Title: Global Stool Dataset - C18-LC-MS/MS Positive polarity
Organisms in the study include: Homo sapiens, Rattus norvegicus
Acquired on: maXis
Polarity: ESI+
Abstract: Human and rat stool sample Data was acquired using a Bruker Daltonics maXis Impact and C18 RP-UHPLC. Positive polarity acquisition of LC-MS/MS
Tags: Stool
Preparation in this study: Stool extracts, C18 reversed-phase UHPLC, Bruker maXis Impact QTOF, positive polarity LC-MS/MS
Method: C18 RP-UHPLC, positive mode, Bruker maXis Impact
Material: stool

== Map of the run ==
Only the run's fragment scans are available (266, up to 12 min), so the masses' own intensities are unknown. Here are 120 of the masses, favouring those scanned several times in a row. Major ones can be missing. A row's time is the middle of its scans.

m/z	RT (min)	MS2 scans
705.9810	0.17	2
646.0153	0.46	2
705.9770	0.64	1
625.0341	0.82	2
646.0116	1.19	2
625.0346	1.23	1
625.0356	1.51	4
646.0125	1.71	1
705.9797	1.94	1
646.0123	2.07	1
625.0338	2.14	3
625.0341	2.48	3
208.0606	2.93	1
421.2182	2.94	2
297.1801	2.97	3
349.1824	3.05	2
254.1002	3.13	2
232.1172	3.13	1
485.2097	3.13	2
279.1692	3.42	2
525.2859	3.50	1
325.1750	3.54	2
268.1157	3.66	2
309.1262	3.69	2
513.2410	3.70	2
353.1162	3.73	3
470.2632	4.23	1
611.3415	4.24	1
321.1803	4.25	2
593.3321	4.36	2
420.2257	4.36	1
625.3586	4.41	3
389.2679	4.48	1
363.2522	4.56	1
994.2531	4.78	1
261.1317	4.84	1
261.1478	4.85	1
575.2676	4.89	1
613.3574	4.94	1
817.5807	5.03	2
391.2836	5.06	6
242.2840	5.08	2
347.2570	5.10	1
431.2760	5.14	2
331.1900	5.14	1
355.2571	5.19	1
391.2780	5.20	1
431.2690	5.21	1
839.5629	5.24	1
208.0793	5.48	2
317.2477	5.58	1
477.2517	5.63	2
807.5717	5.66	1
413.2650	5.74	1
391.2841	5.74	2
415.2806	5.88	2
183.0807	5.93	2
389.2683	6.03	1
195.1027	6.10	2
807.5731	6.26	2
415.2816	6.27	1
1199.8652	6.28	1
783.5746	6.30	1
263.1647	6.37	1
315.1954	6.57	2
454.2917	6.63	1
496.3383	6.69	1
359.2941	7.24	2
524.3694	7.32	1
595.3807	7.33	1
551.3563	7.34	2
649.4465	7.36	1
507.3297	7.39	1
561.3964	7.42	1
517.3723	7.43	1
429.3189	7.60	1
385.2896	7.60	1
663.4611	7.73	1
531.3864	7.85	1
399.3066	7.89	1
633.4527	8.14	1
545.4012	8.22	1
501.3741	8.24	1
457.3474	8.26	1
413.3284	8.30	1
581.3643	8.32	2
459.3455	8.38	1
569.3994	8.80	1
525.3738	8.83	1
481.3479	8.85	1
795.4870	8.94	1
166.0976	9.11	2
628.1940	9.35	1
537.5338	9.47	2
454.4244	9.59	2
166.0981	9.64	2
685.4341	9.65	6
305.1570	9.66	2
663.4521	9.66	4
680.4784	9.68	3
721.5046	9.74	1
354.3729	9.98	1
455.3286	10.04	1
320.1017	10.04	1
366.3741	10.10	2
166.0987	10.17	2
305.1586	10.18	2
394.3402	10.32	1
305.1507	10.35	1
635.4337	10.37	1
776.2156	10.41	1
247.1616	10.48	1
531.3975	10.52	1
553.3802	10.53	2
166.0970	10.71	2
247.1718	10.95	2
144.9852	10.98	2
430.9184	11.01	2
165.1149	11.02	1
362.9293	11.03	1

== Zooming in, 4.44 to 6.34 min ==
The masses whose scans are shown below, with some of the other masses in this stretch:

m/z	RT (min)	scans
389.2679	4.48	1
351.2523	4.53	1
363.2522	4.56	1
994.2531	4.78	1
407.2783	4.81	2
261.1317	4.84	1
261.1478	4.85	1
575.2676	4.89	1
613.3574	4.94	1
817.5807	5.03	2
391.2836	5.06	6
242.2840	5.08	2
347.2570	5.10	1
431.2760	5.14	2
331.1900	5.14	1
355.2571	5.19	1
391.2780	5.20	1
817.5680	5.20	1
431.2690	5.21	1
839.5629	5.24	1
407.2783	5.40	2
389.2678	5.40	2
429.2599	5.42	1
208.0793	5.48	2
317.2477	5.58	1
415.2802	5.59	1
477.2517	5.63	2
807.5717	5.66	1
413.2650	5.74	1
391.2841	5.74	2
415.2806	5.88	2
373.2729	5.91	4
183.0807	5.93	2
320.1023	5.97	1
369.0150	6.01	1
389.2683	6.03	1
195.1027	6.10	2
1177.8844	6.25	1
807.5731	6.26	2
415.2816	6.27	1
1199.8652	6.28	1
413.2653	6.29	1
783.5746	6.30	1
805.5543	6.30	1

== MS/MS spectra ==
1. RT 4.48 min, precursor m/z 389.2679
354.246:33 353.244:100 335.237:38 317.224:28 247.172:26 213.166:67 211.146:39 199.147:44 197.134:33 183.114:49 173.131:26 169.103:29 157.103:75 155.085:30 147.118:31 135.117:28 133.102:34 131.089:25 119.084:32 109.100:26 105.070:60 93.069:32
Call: Ion formula C24H37O4+; adduct and structure open.

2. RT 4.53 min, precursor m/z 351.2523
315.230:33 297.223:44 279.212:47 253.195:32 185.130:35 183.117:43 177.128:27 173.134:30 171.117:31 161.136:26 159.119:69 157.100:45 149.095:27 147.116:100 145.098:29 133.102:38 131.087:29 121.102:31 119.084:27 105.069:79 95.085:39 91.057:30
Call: Likely formula C21H34O4 ([M+H]+, ion C21H35O4+). Class: Steroids and steroid derivatives.
Possible structures for C21H34O4 [M+H]+ (probability):
- 3alpha,20alpha,21-Trihydroxy-5beta-pregnane-11-one, CC12CC(=O)C3C(CCC4CC(O)CCC43C)C1CCC2C(O)CO 0.20
- Pregnanetriolone, CC(O)C1(O)CCC2C3CCC4CC(O)CCC4(C)C3C(=O)CC21C 0.07
- CC(O)C1C(O)CC2C3CCC4CC(O)CCC4(C)C3C(=O)CC21C 0.05
- none of these 0.68
Annotated peaks:
- 315.230 C21H31O2+
- 297.223 C21H29O+
- 279.212 C21H27+
- 253.195 C19H25+
- 183.117 C14H15+
- 177.128 C12H17O+
- 171.117 C13H15+
- 147.116 C11H15+
- 133.102 C10H13+
- 131.087 C10H11+
- 121.102 C9H13+
- 105.069 C8H9+
- 95.085 C7H11+

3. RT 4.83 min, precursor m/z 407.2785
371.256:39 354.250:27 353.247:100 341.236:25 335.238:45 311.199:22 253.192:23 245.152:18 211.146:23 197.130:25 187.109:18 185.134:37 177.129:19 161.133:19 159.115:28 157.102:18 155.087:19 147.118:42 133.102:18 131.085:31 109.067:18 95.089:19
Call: Ion formula C24H39O5+; adduct and structure open. Class: Steroids and steroid derivatives.
Annotated peaks:
- 371.256 C24H35O3+
- 353.247 C24H33O2+
- 335.238 C24H31O+
- 311.199 C21H27O2+
- 245.152 C16H21O2+
- 185.134 C14H17+
- 161.133 C12H17+
- 157.102 C12H13+
- 155.087 C12H11+
- 147.118 C11H15+
- 133.102 C10H13+
- 131.085 C10H11+

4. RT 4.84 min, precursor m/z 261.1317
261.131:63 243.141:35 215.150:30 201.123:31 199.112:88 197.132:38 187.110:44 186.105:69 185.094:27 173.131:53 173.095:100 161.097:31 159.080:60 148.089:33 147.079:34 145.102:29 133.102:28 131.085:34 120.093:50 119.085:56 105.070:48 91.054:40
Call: Candidate ion formulas, none certain: C16H21OS+, score 0.45. By mass alone: 145.102 C11H13+, 133.102 C10H13+, 131.085 C10H11+, 105.070 C8H9+, 91.054 C7H7+.

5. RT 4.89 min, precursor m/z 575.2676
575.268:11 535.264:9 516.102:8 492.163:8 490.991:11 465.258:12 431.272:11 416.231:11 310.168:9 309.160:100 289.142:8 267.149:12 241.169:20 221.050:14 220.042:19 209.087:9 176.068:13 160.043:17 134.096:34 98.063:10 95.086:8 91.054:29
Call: Tentatively CC1(C)SC(C(NC(=O)Cc2ccccc2)C(=O)N(CCNCc2ccccc2)Cc2ccccc2)NC1C(=O)O or a related isomer (C32H38N4O4S, [M+H]+).
Possible structures for C32H38N4O4S [M+H]+ (probability):
- CC1(C)SC(C(NC(=O)Cc2ccccc2)C(=O)N(CCNCc2ccccc2)Cc2ccccc2)NC1C(=O)O 0.40
- CC1(C)SC(C(NC(=O)Cc2ccccc2)C(=O)NCc2ccccc2)NC1C(=O)NC(CO)Cc1ccccc1 0.18
- none of these 0.42
Annotated peaks:
- 575.268 precursor
- 535.264 C31H39N2O4S+
- 465.258 C28H37N2O2S+
- 431.272 C28H35N2O2+
- 416.231 C26H30N3O2+
- 289.142 C17H21O4+
- 241.169 C16H21N2+
- 221.050 C9H9N4OS+
- 220.042 C11H10NO2S+
- 176.068 C5H10N3O4+
- 160.043 C6H10NO2S+
- 134.096 C9H12N+
- 95.086 C7H11+
- 91.054 C7H7+

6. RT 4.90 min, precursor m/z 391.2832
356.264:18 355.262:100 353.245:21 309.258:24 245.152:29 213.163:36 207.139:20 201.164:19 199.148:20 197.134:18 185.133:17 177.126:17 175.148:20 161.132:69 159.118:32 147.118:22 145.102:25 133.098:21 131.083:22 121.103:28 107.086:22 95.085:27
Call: Ion formula C24H39O4+; adduct and structure open. Class: Steroids and steroid derivatives.
Annotated peaks:
- 355.262 C24H35O2+
- 309.258 C23H33+
- 245.152 C16H21O2+
- 213.163 C16H21+
- 207.139 C13H19O2+
- 201.164 C15H21+
- 199.148 C15H19+
- 197.134 C15H17+
- 185.133 C14H17+
- 177.126 C12H17O+
- 175.148 C13H19+
- 161.132 C12H17+
- 159.118 C12H15+
- 147.118 C11H15+
- 145.102 C11H13+
- 107.086 C8H11+
- 95.085 C7H11+

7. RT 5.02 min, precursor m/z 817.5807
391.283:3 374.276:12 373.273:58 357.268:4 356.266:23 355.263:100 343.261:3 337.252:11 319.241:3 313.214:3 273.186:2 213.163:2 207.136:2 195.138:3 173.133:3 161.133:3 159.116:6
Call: Ion formula C48H81O10+; adduct and structure open. Class: Steroids and steroid derivatives.
Annotated peaks:
- 373.273 C24H37O3+
- 355.263 C24H35O2+
- 337.252 C24H33O+
- 159.116 C12H15+

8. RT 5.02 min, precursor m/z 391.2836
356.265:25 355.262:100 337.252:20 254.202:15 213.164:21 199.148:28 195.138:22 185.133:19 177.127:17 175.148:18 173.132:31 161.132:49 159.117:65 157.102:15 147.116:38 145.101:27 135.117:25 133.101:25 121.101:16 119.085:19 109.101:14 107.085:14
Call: Likely formula C24H38O4 ([M+H]+, ion C24H39O4+). Class: Steroids and steroid derivatives.
Possible structures (probability):
- CC(CCC(=O)O)C1CCC2C3CC(=O)C4CC(O)CCC4(C)C3CCC12C as [M+H]+ 0.16
- 3beta,7beta-Dihydroxychol-5-en-24-oic Acid, CC(CCC(=O)O)C1CCC2C3C(O)C=C4CC(O)CCC4(C)C3CCC12C as [M+H]+ 0.06
- Muricholic acid, CC(CCC(=O)O)C1CCC2C3C(O)C(O)C4CC(O)CCC4(C)C3CCC12C as [M+H-H2O]+ 0.04
- 12alpha-hydroxy-3-oxo-5beta-cholan-24-oate, CC(CCC(=O)O)C1CCC2C3CCC4CC(=O)CCC4(C)C3CC(O)C12C as [M+H]+ 0.04
- none of these 0.70
Annotated peaks:
- 355.262 C24H35O2+
- 337.252 C24H33O+
- 213.164 C16H21+
- 199.148 C15H19+
- 195.138 C12H19O2+
- 185.133 C14H17+
- 177.127 C12H17O+
- 175.148 C13H19+
- 173.132 C13H17+
- 161.132 C12H17+
- 159.117 C12H15+
- 157.102 C12H13+
- 147.116 C11H15+
- 145.101 C11H13+
- 135.117 C10H15+
- 133.101 C10H13+
- 121.101 C9H13+
- 119.085 C9H11+
- 109.101 C8H13+
- 107.085 C8H11+

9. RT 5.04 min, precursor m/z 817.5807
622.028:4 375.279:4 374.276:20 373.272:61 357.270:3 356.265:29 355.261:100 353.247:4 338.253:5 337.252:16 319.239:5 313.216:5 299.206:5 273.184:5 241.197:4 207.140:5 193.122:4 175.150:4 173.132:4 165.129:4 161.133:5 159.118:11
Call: Ion formula C48H81O10+; adduct and structure open. Class: Steroids and steroid derivatives.
Annotated peaks:
- 373.272 C24H37O3+
- 355.261 C24H35O2+
- 337.252 C24H33O+
- 313.216 C21H29O2+
- 273.184 C18H25O2+
- 207.140 C13H19O2+
- 175.150 C13H19+
- 173.132 C13H17+
- 161.133 C12H17+
- 159.118 C12H15+

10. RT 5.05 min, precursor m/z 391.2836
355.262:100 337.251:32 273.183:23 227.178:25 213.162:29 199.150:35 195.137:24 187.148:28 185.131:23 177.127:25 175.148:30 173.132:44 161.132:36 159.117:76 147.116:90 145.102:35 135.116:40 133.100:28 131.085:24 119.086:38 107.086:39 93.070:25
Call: Likely formula C24H38O4 ([M+H]+, ion C24H39O4+). Class: Steroids and steroid derivatives.
Possible structures (probability):
- CC(CCC(=O)O)C1CCC2C3CC(=O)C4CC(O)CCC4(C)C3CCC12C as [M+H]+ 0.16
- 3beta,7beta-Dihydroxychol-5-en-24-oic Acid, CC(CCC(=O)O)C1CCC2C3C(O)C=C4CC(O)CCC4(C)C3CCC12C as [M+H]+ 0.06
- Muricholic acid, CC(CCC(=O)O)C1CCC2C3C(O)C(O)C4CC(O)CCC4(C)C3CCC12C as [M+H-H2O]+ 0.04
- 12alpha-hydroxy-3-oxo-5beta-cholan-24-oate, CC(CCC(=O)O)C1CCC2C3CCC4CC(=O)CCC4(C)C3CC(O)C12C as [M+H]+ 0.04
- none of these 0.70
Annotated peaks:
- 355.262 C24H35O2+
- 337.251 C24H33O+
- 273.183 C18H25O2+
- 227.178 C17H23+
- 213.162 C16H21+
- 199.150 C15H19+
- 195.137 C12H19O2+
- 187.148 C14H19+
- 185.131 C14H17+
- 177.127 C12H17O+
- 175.148 C13H19+
- 173.132 C13H17+
- 161.132 C12H17+
- 159.117 C12H15+
- 147.116 C11H15+
- 145.102 C11H13+
- 135.116 C10H15+
- 133.100 C10H13+
- 131.085 C10H11+
- 119.086 C9H11+
- 107.086 C8H11+
- 93.070 C7H9+

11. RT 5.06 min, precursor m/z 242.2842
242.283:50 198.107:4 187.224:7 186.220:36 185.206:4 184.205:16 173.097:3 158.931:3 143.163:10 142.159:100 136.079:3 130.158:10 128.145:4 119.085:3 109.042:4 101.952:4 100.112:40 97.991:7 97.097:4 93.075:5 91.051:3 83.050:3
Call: Tetrabutylammonium, CCCC[N+](CCCC)(CCCC)CCCC; C16H36N, [M]+. No standard was run. Class: Organonitrogen compounds.
Possible structures for C16H36N [M]+ (probability):
- Tetrabutylammonium, CCCC[N+](CCCC)(CCCC)CCCC 0.93
- none of these 0.07
Annotated peaks:
- 242.283 precursor
- 186.220 C12H28N+
- 184.205 C12H26N+
- 142.159 C9H20N+
- 130.158 C8H20N+
- 128.145 C8H18N+
- 100.112 C6H14N+

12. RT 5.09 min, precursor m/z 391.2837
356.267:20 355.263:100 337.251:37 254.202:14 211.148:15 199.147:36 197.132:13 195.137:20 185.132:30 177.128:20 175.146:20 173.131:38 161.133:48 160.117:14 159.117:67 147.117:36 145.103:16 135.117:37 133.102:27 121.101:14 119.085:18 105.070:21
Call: Likely formula C24H38O4 ([M+H]+, ion C24H39O4+). Class: Steroids and steroid derivatives.
Possible structures (probability):
- CC(CCC(=O)O)C1CCC2C3CC(=O)C4CC(O)CCC4(C)C3CCC12C as [M+H]+ 0.16
- 3beta,7beta-Dihydroxychol-5-en-24-oic Acid, CC(CCC(=O)O)C1CCC2C3C(O)C=C4CC(O)CCC4(C)C3CCC12C as [M+H]+ 0.06
- Muricholic acid, CC(CCC(=O)O)C1CCC2C3C(O)C(O)C4CC(O)CCC4(C)C3CCC12C as [M+H-H2O]+ 0.04
- 12alpha-hydroxy-3-oxo-5beta-cholan-24-oate, CC(CCC(=O)O)C1CCC2C3CCC4CC(=O)CCC4(C)C3CC(O)C12C as [M+H]+ 0.04
- none of these 0.70
Annotated peaks:
- 355.263 C24H35O2+
- 337.251 C24H33O+
- 211.148 C16H19+
- 199.147 C15H19+
- 197.132 C15H17+
- 195.137 C12H19O2+
- 185.132 C14H17+
- 177.128 C12H17O+
- 161.133 C12H17+
- 159.117 C12H15+
- 147.117 C11H15+
- 135.117 C10H15+
- 133.102 C10H13+
- 121.101 C9H13+
- 119.085 C9H11+
- 105.070 C8H9+

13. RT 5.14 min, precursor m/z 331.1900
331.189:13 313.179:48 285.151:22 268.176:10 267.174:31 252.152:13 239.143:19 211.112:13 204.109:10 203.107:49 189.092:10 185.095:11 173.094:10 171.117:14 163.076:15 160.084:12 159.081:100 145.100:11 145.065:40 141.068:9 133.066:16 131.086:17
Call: Ion formula C20H27O4+; adduct and structure open. Class: Prenol lipids.
Annotated peaks:
- 331.189 precursor
- 313.179 C20H25O3+
- 285.151 C18H21O3+
- 267.174 C19H23O+
- 239.143 C17H19O+
- 211.112 C15H15O+
- 203.107 C13H15O2+
- 189.092 C12H13O2+
- 185.095 C13H13O+
- 171.117 C13H15+
- 163.076 C10H11O2+
- 159.081 C11H11O+
- 145.065 C10H9O+
- 133.066 C9H9O+
- 131.086 C10H11+

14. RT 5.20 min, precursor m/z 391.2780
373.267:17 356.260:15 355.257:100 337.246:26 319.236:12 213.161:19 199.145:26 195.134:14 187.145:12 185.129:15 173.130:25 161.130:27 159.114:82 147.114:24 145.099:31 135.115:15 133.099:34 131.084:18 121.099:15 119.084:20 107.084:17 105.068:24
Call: Neutral losses: H2O to 373.267, 2 H2O to 355.257, 3 H2O to 337.246.

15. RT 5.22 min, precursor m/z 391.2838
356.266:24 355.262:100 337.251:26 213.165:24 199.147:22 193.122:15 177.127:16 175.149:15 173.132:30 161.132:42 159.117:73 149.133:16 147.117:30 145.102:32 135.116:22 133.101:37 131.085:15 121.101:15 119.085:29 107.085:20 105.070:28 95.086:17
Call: Likely formula C24H38O4 ([M+H]+, ion C24H39O4+). Class: Steroids and steroid derivatives.
Possible structures (probability):
- CC(CCC(=O)O)C1CCC2C3CC(=O)C4CC(O)CCC4(C)C3CCC12C as [M+H]+ 0.16
- 3beta,7beta-Dihydroxychol-5-en-24-oic Acid, CC(CCC(=O)O)C1CCC2C3C(O)C=C4CC(O)CCC4(C)C3CCC12C as [M+H]+ 0.06
- Muricholic acid, CC(CCC(=O)O)C1CCC2C3C(O)C(O)C4CC(O)CCC4(C)C3CCC12C as [M+H-H2O]+ 0.04
- 12alpha-hydroxy-3-oxo-5beta-cholan-24-oate, CC(CCC(=O)O)C1CCC2C3CCC4CC(=O)CCC4(C)C3CC(O)C12C as [M+H]+ 0.04
- none of these 0.70
Annotated peaks:
- 355.262 C24H35O2+
- 337.251 C24H33O+
- 213.165 C16H21+
- 199.147 C15H19+
- 193.122 C12H17O2+
- 177.127 C12H17O+
- 175.149 C13H19+
- 173.132 C13H17+
- 161.132 C12H17+
- 159.117 C12H15+
- 149.133 C11H17+
- 147.117 C11H15+
- 145.102 C11H13+
- 135.116 C10H15+
- 133.101 C10H13+
- 131.085 C10H11+
- 121.101 C9H13+
- 119.085 C9H11+
- 107.085 C8H11+
- 105.070 C8H9+
- 95.086 C7H11+

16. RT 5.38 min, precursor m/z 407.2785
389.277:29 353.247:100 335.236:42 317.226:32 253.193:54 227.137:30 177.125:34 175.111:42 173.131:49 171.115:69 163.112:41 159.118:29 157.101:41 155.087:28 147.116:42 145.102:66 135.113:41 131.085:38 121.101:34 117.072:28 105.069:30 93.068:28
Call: Tentatively CC(CCC(=O)O)C1CCC2C3C(=O)C(O)C4CC(O)CCC4(C)C3CCC12C or a related isomer (C24H38O5, [M+H]+). Class: Steroids and steroid derivatives.
Possible structures for C24H38O5 [M+H]+ (probability):
- CC(CCC(=O)O)C1CCC2C3C(=O)C(O)C4CC(O)CCC4(C)C3CCC12C 0.41
- 3-Dehydrocholic acid, CC(CCC(=O)O)C1CCC2C3C(O)CC4CC(=O)CCC4(C)C3CC(O)C12C 0.04
- none of these 0.55
Annotated peaks:
- 353.247 C24H33O2+
- 335.236 C24H31O+
- 317.226 C24H29+
- 175.111 C12H15O+
- 163.112 C11H15O+
- 159.118 C12H15+
- 157.101 C12H13+
- 155.087 C12H11+
- 147.116 C11H15+
- 145.102 C11H13+
- 131.085 C10H11+
- 121.101 C9H13+
- 105.069 C8H9+

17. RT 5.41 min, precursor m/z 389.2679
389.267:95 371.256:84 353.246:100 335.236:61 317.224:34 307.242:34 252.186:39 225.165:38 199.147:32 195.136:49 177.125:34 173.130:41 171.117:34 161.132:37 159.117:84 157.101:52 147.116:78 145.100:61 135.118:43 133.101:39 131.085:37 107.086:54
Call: Elutes with scan 16, and together they fit one molecule, C24H38O5, as [M+H]+ there and [M+H-H2O]+ here. That would make the ion C24H37O4+.
Annotated peaks:
- 389.267 precursor
- 371.256 C24H35O3+
- 353.246 C24H33O2+
- 335.236 C24H31O+
- 317.224 C24H29+
- 307.242 C23H31+
- 225.165 C17H21+
- 199.147 C15H19+
- 195.136 C12H19O2+
- 171.117 C13H15+
- 161.132 C12H17+
- 159.117 C12H15+
- 157.101 C12H13+
- 147.116 C11H15+
- 145.100 C11H13+
- 135.118 C10H15+
- 133.101 C10H13+
- 131.085 C10H11+
- 107.086 C8H11+

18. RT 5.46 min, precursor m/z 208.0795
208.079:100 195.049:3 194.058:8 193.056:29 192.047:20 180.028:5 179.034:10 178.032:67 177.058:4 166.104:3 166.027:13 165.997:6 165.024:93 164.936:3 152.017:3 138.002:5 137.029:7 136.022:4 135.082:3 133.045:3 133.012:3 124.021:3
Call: Likely formula C11H13NOS ([M+H]+, ion C11H14NOS+).
Annotated peaks:
- 208.079 precursor
- 192.047 C10H10NOS+
- 178.032 C9H8NOS+
- 136.022 C7H6NS+

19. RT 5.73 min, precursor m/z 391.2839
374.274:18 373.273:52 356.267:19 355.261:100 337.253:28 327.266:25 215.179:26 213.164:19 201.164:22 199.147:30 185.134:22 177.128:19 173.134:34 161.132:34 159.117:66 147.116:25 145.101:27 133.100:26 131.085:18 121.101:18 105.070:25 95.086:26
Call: Ion formula C24H39O4+; adduct and structure open. Class: Steroids and steroid derivatives.
Annotated peaks:
- 373.273 C24H37O3+
- 355.261 C24H35O2+
- 337.253 C24H33O+
- 327.266 C23H35O+
- 215.179 C16H23+
- 213.164 C16H21+
- 201.164 C15H21+
- 199.147 C15H19+
- 185.134 C14H17+
- 177.128 C12H17O+
- 161.132 C12H17+
- 159.117 C12H15+
- 147.116 C11H15+
- 145.101 C11H13+
- 133.100 C10H13+
- 131.085 C10H11+
- 121.101 C9H13+
- 105.070 C8H9+
- 95.086 C7H11+

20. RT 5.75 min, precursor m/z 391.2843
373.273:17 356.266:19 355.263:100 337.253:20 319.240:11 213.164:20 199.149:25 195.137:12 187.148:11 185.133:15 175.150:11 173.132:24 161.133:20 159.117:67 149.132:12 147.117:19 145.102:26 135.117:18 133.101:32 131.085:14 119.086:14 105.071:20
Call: Likely formula C24H38O4 ([M+H]+, ion C24H39O4+). Class: Steroids and steroid derivatives.
Possible structures (probability):
- CC(CCC(=O)O)C1CCC2C3CC(=O)C4CC(O)CCC4(C)C3CCC12C as [M+H]+ 0.16
- 3beta,7beta-Dihydroxychol-5-en-24-oic Acid, CC(CCC(=O)O)C1CCC2C3C(O)C=C4CC(O)CCC4(C)C3CCC12C as [M+H]+ 0.06
- Muricholic acid, CC(CCC(=O)O)C1CCC2C3C(O)C(O)C4CC(O)CCC4(C)C3CCC12C as [M+H-H2O]+ 0.04
- 12alpha-hydroxy-3-oxo-5beta-cholan-24-oate, CC(CCC(=O)O)C1CCC2C3CCC4CC(=O)CCC4(C)C3CC(O)C12C as [M+H]+ 0.04
- none of these 0.70
Annotated peaks:
- 373.273 C24H37O3+
- 355.263 C24H35O2+
- 337.253 C24H33O+
- 319.240 C24H31+
- 213.164 C16H21+
- 199.149 C15H19+
- 195.137 C12H19O2+
- 187.148 C14H19+
- 185.133 C14H17+
- 173.132 C13H17+
- 161.133 C12H17+
- 159.117 C12H15+
- 149.132 C11H17+
- 147.117 C11H15+
- 145.102 C11H13+
- 135.117 C10H15+
- 133.101 C10H13+
- 131.085 C10H11+
- 119.086 C9H11+
- 105.071 C8H9+

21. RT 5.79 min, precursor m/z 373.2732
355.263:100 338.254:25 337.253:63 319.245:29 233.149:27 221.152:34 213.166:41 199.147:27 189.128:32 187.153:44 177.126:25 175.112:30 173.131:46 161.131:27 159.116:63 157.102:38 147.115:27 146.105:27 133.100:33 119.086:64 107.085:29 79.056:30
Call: Ion formula C24H37O3+; adduct and structure open. Class: Steroids and steroid derivatives.
Annotated peaks:
- 355.263 C24H35O2+
- 337.253 C24H33O+
- 221.152 C14H21O2+
- 213.166 C16H21+
- 199.147 C15H19+
- 189.128 C13H17O+
- 177.126 C12H17O+
- 175.112 C12H15O+
- 173.131 C13H17+
- 161.131 C12H17+
- 159.116 C12H15+
- 157.102 C12H13+
- 133.100 C10H13+
- 119.086 C9H11+
- 107.085 C8H11+

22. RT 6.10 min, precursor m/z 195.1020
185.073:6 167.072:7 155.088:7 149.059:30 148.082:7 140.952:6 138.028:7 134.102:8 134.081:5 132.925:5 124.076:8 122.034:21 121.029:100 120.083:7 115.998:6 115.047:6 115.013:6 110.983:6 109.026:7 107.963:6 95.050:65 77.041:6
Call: Likely formula C11H14O3 ([M+H]+, ion C11H15O3+).
Possible structures for C11H14O3 [M+H]+ (probability):
- Butyl paraben, CCCCOC(=O)c1ccc(O)cc1 0.25
- Isobutyl 4-hydroxybenzoate, CC(C)COC(=O)c1ccc(O)cc1 0.03
- none of these 0.72
Annotated peaks:
- 167.072 C9H11O3+
- 149.059 C9H9O2+
- 121.029 C7H5O2+
- 95.050 C6H7O+

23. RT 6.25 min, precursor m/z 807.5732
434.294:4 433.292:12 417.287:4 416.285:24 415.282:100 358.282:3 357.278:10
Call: Ion formula C48H80NaO8+; adduct and structure open. Class: Steroids and steroid derivatives.

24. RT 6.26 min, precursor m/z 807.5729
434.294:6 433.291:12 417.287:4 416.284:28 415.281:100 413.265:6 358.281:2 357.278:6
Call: Ion formula C48H80NaO8+; adduct and structure open. Class: Steroids and steroid derivatives.

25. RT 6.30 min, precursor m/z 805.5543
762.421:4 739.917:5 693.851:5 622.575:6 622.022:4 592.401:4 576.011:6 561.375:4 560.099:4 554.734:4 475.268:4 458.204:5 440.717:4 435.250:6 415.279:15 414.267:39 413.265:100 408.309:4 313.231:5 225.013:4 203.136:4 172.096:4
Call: Tentative composition C48H76NaO8+. What was isolated is the M+2 isotope of that ion.

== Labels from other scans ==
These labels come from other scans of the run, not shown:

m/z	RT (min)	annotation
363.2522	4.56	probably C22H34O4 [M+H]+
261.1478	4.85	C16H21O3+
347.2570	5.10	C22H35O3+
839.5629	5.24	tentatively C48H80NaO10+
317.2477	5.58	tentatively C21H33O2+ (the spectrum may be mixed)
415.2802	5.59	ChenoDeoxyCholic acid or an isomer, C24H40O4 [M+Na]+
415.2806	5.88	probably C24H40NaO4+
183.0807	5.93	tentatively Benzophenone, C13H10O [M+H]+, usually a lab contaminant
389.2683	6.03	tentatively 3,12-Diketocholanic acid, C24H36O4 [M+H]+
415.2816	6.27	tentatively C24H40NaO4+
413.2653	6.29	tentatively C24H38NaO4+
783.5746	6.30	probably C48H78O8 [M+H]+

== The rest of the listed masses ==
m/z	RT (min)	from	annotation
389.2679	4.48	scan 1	probably C24H37O4+
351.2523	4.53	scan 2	probably C21H34O4 [M+H]+
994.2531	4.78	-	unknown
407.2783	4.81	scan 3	C24H39O5+
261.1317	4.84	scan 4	unknown
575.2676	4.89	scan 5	tentatively CC1(C)SC(C(NC(=O)Cc2ccccc2)C(=O)N(CCNCc2ccccc2)Cc2ccccc2)NC1C(=O)O or an isomer, C32H38N4O4S [M+H]+
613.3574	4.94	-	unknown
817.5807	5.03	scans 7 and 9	C48H81O10+
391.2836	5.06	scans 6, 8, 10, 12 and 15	probably C24H38O4 [M+H]+
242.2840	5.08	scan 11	Tetrabutylammonium, C16H36N [M]+, usually a lab contaminant
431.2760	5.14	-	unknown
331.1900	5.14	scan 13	C20H27O4+
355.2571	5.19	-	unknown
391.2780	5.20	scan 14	unknown
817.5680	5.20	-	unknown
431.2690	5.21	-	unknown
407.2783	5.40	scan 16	tentatively CC(CCC(=O)O)C1CCC2C3C(=O)C(O)C4CC(O)CCC4(C)C3CCC12C or an isomer, C24H38O5 [M+H]+
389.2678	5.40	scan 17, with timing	probably [M+H-H2O]+ of the molecule that gives 407.2783 (C24H38O5)
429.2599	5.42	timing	probably [M+Na]+ of the molecule that gives 407.2783 (C24H38O5)
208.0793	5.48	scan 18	probably C11H13NOS [M+H]+
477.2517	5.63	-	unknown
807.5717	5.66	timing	probably [2M+Na]+ of the molecule that gives 415.2802 (ChenoDeoxyCholic acid or an isomer)
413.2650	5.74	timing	probably [M+Na]+ of the molecule that gives 391.2841 (C24H38O4)
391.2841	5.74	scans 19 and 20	probably C24H38O4 [M+H]+
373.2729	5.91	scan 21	C24H37O3+
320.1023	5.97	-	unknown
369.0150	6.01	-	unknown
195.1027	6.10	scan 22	probably C11H14O3 [M+H]+
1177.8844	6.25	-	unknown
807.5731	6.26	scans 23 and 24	C48H80NaO8+
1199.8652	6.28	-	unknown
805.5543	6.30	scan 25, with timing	probably [M+Na]+ of the molecule that gives 783.5746 (C48H78O8)

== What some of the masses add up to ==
- At 5.40 min, 3 masses probably come from one molecule, tentatively CC(CCC(=O)O)C1CCC2C3C(=O)C(O)C4CC(O)CCC4(C)C3CCC12C or an isomer (C24H38O5): 407.2783 [M+H]+, 429.2599 [M+Na]+ and 389.2678 [M+H-H2O]+.
- At 5.59 min, 2 masses probably come from one molecule, ChenoDeoxyCholic acid or an isomer (C24H40O4): 415.2802 [M+Na]+ and 807.5717 [2M+Na]+.
- At 5.74 min, 2 masses probably come from one molecule, C24H38O4: 391.2841 [M+H]+ and 413.2650 [M+Na]+.
- At 6.30 min, 2 masses probably come from one molecule, C48H78O8: 783.5746 [M+H]+ and 805.5543 [M+Na]+.